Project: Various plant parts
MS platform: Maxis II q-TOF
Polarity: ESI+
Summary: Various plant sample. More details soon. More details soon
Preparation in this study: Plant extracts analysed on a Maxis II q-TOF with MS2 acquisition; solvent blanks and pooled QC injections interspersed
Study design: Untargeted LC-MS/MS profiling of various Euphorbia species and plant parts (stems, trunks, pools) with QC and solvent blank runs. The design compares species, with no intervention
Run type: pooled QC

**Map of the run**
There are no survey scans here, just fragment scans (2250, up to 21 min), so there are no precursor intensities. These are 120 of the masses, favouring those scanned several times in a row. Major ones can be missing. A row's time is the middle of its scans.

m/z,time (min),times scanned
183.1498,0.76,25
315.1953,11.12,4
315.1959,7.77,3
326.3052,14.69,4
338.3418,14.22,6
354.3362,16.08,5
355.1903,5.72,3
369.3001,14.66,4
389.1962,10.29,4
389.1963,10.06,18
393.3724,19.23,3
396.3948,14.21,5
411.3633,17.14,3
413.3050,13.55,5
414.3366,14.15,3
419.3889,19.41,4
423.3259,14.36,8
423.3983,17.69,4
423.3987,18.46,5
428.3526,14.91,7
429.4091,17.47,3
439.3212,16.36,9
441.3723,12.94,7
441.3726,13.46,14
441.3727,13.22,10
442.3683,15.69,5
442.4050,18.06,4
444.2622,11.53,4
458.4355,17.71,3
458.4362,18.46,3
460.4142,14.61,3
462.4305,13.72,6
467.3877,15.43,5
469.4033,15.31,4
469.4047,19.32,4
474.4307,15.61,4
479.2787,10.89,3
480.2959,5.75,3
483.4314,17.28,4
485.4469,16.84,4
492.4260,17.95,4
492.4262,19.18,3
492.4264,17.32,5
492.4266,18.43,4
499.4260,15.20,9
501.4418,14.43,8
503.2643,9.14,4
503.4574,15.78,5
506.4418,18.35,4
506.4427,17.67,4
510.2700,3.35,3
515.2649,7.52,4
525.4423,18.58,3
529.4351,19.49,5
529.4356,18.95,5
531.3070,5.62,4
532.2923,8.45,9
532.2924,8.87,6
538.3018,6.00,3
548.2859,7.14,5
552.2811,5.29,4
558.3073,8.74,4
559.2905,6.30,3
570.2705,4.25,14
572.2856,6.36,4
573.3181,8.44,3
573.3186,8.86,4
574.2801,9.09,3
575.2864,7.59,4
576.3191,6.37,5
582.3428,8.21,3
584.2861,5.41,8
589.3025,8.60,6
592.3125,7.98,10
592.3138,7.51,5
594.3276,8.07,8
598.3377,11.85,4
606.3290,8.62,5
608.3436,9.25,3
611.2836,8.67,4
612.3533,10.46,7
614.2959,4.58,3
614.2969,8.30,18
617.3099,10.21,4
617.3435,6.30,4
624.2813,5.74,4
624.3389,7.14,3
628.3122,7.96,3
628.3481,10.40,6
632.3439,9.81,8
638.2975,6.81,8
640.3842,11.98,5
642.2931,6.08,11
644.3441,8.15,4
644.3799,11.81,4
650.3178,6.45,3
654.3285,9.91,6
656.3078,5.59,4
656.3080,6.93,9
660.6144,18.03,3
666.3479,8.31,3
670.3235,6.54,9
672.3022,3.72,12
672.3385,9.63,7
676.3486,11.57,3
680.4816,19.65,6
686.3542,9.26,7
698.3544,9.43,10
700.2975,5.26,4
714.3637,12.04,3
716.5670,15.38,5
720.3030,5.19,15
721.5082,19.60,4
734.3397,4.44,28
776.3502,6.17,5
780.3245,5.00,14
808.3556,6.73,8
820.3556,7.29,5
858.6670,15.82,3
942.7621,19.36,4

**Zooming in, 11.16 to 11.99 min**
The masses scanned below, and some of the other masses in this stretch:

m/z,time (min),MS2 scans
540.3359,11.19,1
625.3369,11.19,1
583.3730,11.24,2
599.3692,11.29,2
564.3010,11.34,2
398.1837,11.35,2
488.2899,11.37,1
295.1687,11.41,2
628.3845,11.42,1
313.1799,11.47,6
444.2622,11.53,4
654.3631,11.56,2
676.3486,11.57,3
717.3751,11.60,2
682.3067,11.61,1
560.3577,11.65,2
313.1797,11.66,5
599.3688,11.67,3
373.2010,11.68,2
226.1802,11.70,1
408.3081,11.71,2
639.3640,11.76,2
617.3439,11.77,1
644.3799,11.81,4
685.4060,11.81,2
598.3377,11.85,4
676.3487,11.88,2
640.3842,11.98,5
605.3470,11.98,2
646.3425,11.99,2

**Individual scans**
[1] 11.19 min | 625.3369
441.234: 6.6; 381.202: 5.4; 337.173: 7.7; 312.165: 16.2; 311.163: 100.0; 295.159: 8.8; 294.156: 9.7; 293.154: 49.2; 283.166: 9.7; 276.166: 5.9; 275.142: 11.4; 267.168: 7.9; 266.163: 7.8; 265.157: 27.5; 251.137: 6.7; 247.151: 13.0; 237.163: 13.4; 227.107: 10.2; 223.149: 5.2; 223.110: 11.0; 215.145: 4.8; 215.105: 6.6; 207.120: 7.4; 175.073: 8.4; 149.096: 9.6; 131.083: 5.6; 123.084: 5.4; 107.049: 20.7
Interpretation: Ion C36H49O9+, likely [M+H]+ of C36H48O9; structure open.
Peak assignments:
107.049 C7H7O+
149.096 C10H13O+
175.073 C11H11O2+
207.120 C9H19O5+
215.105 C14H15O2+
215.145 C15H19O+
223.110 C16H15O+
223.149 C17H19+
227.107 C15H15O2+
237.163 C18H21+
247.151 C12H23O5+
265.157 C19H21O+
275.142 C20H19O+
283.166 C19H23O2+
293.154 C20H21O2+
311.163 C20H23O3+
381.202 C24H29O4+

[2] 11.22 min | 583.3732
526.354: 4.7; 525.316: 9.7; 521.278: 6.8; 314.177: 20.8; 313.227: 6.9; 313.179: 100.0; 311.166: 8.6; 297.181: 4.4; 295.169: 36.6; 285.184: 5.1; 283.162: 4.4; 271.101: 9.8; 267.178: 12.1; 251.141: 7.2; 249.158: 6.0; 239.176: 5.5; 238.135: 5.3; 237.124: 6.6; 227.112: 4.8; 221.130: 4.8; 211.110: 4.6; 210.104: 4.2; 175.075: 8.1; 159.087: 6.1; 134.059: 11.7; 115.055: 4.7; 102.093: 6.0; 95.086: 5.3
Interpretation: Fragments with one fitting formula: 102.093 C5H12NO+, 95.086 C7H11+.

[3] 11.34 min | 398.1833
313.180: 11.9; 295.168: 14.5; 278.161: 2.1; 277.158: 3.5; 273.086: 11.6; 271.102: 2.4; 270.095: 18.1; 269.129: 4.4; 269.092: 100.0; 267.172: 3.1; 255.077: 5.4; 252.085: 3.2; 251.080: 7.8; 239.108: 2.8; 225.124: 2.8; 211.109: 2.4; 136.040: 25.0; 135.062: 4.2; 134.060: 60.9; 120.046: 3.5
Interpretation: No confident match or formula.

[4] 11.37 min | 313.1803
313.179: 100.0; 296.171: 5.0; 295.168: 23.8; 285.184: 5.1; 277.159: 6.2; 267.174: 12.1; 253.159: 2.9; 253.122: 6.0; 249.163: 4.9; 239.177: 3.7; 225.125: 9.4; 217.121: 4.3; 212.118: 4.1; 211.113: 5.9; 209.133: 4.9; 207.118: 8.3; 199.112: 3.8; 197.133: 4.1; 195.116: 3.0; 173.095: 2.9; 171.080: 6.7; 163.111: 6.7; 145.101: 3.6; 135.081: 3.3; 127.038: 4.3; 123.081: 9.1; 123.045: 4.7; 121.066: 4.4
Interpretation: The ion is C20H25O3+. This scan alone may not settle the call.
Peak assignments:
121.066 C8H9O+
123.045 C7H7O2+
123.081 C8H11O+
127.038 C6H7O3+
135.081 C9H11O+
145.101 C11H13+
163.111 C11H15O+
171.080 C12H11O+
173.095 C12H13O+
195.116 C15H15+
197.133 C15H17+
199.112 C14H15O+
207.118 C16H15+
209.133 C16H17+
211.113 C15H15O+
217.121 C14H17O2+
225.125 C16H17O+
239.177 C18H23+
249.163 C19H21+
253.122 C17H17O2+
253.159 C18H21O+
267.174 C19H23O+
277.159 C20H21O+
285.184 C19H25O2+
295.168 C20H23O2+
313.179 C20H25O3+ (precursor)

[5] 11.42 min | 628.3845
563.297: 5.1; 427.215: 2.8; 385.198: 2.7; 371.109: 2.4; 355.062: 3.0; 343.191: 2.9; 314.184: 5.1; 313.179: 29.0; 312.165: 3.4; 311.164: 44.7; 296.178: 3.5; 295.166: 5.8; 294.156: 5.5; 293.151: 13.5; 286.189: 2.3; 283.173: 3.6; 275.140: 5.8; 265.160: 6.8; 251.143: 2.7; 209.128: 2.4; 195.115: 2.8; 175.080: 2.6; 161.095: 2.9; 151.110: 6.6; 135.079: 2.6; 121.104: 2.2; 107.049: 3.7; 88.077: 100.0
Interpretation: Fragments with one fitting formula: 88.077 C4H10NO+. Formula candidates: C36H54NO8+, score 0.08.

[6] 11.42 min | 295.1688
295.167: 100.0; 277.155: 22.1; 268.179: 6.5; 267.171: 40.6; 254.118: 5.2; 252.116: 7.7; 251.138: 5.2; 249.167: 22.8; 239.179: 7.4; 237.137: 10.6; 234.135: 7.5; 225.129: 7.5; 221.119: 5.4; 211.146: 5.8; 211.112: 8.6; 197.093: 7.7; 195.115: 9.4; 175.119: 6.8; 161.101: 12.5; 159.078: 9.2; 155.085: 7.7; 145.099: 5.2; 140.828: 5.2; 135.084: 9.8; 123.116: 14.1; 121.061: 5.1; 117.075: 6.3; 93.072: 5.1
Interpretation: Tentative composition C20H23O2+.

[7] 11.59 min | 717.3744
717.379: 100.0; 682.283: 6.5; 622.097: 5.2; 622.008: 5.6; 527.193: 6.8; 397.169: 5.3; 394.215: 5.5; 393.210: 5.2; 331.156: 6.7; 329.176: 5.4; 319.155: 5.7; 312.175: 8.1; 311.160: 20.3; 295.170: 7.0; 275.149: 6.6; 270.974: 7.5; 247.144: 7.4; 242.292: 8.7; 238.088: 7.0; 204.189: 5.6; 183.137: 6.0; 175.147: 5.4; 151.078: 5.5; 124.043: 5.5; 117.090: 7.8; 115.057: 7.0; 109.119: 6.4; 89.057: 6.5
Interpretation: The ion is C41H53N2O9+. Another ion of the same compound would help confirm this.
Peak assignments:
117.090 C6H13O2+
175.147 C13H19+
183.137 C11H19O2+
238.088 C15H12NO2+
247.144 C14H19N2O2+
275.149 C13H23O6+
295.170 C20H23O2+
312.175 C23H22N+
319.155 C18H23O5+
394.215 C28H28NO+
717.379 C41H53N2O9+ (precursor)

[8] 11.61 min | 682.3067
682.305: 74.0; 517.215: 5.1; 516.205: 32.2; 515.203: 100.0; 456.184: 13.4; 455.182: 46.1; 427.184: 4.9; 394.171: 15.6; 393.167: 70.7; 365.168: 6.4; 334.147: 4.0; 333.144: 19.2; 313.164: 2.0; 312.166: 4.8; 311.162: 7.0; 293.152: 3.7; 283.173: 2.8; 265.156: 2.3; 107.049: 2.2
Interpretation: Formula candidates: C40H44NO9+, score 0.23.

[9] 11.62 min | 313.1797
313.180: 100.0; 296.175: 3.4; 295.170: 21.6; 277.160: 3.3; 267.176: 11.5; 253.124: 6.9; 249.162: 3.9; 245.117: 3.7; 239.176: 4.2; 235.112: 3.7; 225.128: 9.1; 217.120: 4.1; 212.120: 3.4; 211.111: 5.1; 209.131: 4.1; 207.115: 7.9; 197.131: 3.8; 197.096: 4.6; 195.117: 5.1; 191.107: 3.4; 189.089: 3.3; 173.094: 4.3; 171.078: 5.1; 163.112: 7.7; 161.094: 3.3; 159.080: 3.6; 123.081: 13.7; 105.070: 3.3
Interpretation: The ion is C20H25O3+. This scan alone may not settle the call.
Peak assignments:
105.070 C8H9+
123.081 C8H11O+
159.080 C11H11O+
161.094 C11H13O+
163.112 C11H15O+
173.094 C12H13O+
189.089 C12H13O2+
191.107 C12H15O2+
195.117 C15H15+
197.096 C14H13O+
197.131 C15H17+
207.115 C16H15+
209.131 C16H17+
211.111 C15H15O+
217.120 C14H17O2+
225.128 C16H17O+
235.112 C17H15O+
245.117 C15H17O3+
249.162 C19H21+
253.124 C17H17O2+
267.176 C19H23O+
277.160 C20H21O+
295.170 C20H23O2+
313.180 C20H25O3+ (precursor)

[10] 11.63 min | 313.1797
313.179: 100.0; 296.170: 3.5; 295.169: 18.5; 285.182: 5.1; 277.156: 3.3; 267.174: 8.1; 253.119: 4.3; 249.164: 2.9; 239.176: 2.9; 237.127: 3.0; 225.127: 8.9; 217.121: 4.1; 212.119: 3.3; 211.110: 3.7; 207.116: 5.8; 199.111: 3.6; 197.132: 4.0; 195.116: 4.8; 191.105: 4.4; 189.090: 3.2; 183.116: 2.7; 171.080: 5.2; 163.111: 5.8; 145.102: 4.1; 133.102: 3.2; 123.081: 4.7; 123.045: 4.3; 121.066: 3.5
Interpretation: Tentative composition C20H25O3+.
Peak assignments:
121.066 C8H9O+
123.045 C7H7O2+
123.081 C8H11O+
133.102 C10H13+
145.102 C11H13+
163.111 C11H15O+
171.080 C12H11O+
183.116 C14H15+
189.090 C12H13O2+
191.105 C12H15O2+
195.116 C15H15+
197.132 C15H17+
199.111 C14H15O+
207.116 C16H15+
211.110 C15H15O+
217.121 C14H17O2+
225.127 C16H17O+
237.127 C17H17O+
239.176 C18H23+
249.164 C19H21+
267.174 C19H23O+
277.156 C20H21O+
285.182 C19H25O2+
295.169 C20H23O2+
313.179 C20H25O3+ (precursor)

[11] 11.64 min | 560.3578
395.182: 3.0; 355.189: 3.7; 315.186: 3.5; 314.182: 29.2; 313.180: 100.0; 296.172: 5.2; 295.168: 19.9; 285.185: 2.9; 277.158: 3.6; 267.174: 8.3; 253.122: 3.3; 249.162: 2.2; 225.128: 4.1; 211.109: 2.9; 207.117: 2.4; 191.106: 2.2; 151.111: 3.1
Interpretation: Tentative composition C32H50NO7+.
Peak assignments:
225.128 C16H17O+
267.174 C19H23O+
295.168 C20H23O2+
313.180 C20H25O3+

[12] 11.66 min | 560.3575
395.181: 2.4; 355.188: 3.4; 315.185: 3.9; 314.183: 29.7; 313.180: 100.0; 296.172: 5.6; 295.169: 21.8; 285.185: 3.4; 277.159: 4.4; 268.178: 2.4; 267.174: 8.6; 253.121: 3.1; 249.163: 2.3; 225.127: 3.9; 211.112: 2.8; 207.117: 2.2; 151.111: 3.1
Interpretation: Tentative composition C32H50NO7+.
Peak assignments:
267.174 C19H23O+
277.159 C20H21O+
295.169 C20H23O2+
313.180 C20H25O3+

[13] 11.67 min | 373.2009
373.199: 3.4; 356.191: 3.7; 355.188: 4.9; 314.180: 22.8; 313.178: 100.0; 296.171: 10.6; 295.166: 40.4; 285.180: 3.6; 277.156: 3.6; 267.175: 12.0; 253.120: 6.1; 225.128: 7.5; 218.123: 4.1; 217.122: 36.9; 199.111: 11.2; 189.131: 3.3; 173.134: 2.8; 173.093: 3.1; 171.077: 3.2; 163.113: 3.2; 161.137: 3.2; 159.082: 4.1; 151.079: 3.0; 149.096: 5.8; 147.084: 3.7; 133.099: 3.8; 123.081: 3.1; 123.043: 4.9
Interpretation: Ion C22H29O5+, likely [M+H]+ of C22H28O5; structure open.
Peak assignments:
123.043 C7H7O2+
149.096 C10H13O+
199.111 C14H15O+
217.122 C14H17O2+
225.128 C16H17O+
253.120 C17H17O2+
267.175 C19H23O+
295.166 C20H23O2+
313.178 C20H25O3+
355.188 C22H27O4+
373.199 C22H29O5+ (precursor)

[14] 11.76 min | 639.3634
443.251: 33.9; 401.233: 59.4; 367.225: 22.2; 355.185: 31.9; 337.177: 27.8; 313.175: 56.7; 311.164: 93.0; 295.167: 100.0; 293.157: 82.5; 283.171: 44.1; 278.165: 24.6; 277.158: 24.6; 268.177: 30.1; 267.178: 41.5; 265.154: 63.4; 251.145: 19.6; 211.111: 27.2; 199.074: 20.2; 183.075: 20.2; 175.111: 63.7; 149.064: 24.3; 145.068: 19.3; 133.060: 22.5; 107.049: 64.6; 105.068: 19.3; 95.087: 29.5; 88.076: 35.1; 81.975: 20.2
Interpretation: The ion is C36H51N2O8+. Another ion of the same compound would help confirm this.
Peak assignments:
88.076 C4H10NO+
95.087 C7H11+
105.068 C8H9+
107.049 C7H7O+
133.060 C4H9N2O3+
175.111 C12H15O+
183.075 C8H11N2O3+
199.074 C13H11O2+
211.111 C15H15O+
251.145 C18H19O+
265.154 C14H21N2O3+
267.178 C12H27O6+
277.158 C20H21O+
283.171 C19H23O2+
293.157 C13H25O7+
311.164 C20H23O3+
355.185 C17H27N2O6+
401.233 C24H33O5+
443.251 C25H35N2O5+

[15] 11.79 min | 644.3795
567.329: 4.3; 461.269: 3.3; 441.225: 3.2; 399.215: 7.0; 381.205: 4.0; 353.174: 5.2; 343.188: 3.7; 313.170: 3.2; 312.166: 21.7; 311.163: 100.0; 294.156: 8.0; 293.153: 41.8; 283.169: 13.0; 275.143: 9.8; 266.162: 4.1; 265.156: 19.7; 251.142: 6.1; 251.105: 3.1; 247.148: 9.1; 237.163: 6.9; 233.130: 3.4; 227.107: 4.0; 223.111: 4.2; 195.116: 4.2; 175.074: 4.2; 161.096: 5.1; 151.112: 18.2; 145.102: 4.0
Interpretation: Ion C36H54NO9+, likely [M+NH4]+ of C36H50O9; structure open.
Peak assignments:
145.102 C11H13+
151.112 C10H15O+
161.096 C11H13O+
175.074 C11H11O2+
195.116 C15H15+
223.111 C16H15O+
227.107 C15H15O2+
237.163 C18H21+
247.148 C19H19+
251.142 C18H19O+
265.156 C19H21O+
275.143 C20H19O+
283.169 C19H23O2+
293.153 C20H21O2+
311.163 C20H23O3+
353.174 C22H25O4+
381.205 C24H29O4+
399.215 C24H31O5+
567.329 C34H47O7+

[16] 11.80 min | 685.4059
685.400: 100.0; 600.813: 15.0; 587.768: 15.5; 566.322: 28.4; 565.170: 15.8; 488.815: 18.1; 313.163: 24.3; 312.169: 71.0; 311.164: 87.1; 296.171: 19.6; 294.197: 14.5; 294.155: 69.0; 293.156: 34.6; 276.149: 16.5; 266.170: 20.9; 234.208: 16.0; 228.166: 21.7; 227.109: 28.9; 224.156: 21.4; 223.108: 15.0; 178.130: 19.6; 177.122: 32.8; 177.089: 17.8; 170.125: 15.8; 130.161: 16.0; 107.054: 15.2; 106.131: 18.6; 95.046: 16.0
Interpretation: The ion is C38H57N2O9+. Another ion of the same compound would help confirm this.
Peak assignments:
130.161 C8H20N+
177.089 C11H13O2+
177.122 C7H17N2O3+
223.108 C11H15N2O3+
227.109 C8H19O7+
294.155 C12H24NO7+
296.171 C12H26NO7+
311.164 C20H23O3+
566.322 C37H44NO4+
685.400 C38H57N2O9+ (precursor)

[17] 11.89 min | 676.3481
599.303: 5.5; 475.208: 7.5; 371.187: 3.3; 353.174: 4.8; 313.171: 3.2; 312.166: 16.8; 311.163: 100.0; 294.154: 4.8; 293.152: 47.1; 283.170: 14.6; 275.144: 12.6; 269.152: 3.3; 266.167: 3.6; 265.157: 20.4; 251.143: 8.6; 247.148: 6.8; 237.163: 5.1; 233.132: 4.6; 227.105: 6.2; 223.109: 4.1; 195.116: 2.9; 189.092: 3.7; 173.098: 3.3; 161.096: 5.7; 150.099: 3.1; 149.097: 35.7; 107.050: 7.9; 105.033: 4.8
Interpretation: Ion C39H50NO9+, likely [M+NH4]+ of C39H46O9; structure open.
Peak assignments:
105.033 C7H5O+
107.050 C7H7O+
149.097 C10H13O+
161.096 C11H13O+
223.109 C16H15O+
227.105 C15H15O2+
233.132 C18H17+
237.163 C18H21+
247.148 C19H19+
251.143 C18H19O+
265.157 C19H21O+
275.144 C20H19O+
283.170 C19H23O2+
293.152 C20H21O2+
311.163 C20H23O3+
353.174 C22H25O4+
475.208 C29H31O6+
599.303 C37H43O7+

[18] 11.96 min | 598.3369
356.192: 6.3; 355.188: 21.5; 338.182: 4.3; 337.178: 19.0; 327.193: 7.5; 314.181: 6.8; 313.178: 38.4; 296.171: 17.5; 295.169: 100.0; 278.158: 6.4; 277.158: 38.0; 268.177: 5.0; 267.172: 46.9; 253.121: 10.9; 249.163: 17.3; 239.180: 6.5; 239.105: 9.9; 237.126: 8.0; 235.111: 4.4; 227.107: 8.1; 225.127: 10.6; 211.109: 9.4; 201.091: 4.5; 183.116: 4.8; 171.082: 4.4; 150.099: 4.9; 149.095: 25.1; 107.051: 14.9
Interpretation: Tentative composition C34H48NO8+.
Peak assignments:
149.095 C10H13O+
171.082 C12H11O+
183.116 C14H15+
201.091 C13H13O2+
225.127 C16H17O+
227.107 C15H15O2+
235.111 C17H15O+
237.126 C17H17O+
239.105 C16H15O2+
239.180 C18H23+
249.163 C19H21+
253.121 C17H17O2+
267.172 C19H23O+
277.158 C20H21O+
295.169 C20H23O2+
313.178 C20H25O3+
327.193 C21H27O3+
337.178 C22H25O3+
355.188 C22H27O4+

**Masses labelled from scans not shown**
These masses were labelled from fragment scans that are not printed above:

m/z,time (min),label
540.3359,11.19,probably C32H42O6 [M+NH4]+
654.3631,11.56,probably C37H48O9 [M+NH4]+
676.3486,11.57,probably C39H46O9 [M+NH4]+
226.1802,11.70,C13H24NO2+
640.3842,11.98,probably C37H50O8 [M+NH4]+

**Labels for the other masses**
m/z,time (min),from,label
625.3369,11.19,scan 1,probably C36H48O9 [M+H]+
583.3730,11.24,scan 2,unassigned
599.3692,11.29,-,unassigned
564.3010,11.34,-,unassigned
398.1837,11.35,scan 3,unassigned
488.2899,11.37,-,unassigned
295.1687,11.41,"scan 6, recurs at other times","tentatively C20H23O2+ (perhaps background, or a peak's tail)"
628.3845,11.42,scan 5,unassigned
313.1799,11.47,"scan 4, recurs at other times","probably C20H25O3+ (perhaps background, or a peak's tail)"
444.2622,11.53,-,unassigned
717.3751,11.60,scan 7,probably C41H53N2O9+
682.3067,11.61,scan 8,unassigned
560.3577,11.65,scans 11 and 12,tentatively C32H50NO7+
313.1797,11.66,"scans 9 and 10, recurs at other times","probably C20H25O3+ (perhaps background, or a peak's tail)"
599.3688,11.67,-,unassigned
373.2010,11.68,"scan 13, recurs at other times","probably C22H28O5 [M+H]+ (perhaps background, or a peak's tail)"
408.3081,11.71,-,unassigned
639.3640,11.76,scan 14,probably C36H51N2O8+
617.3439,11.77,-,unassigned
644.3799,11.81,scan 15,probably C36H50O9 [M+NH4]+
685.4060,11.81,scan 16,probably C38H57N2O9+
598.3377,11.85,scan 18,tentatively C34H48NO8+
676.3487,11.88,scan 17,probably C39H46O9 [M+NH4]+
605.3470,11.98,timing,probably [M+H-H2O]+ of the molecule that gives 640.3842 (C37H50O8)
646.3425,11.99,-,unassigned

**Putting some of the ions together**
- At 11.98 min, 2 masses probably come from one molecule, C37H50O8: 640.3842 [M+NH4]+ and 605.3470 [M+H-H2O]+.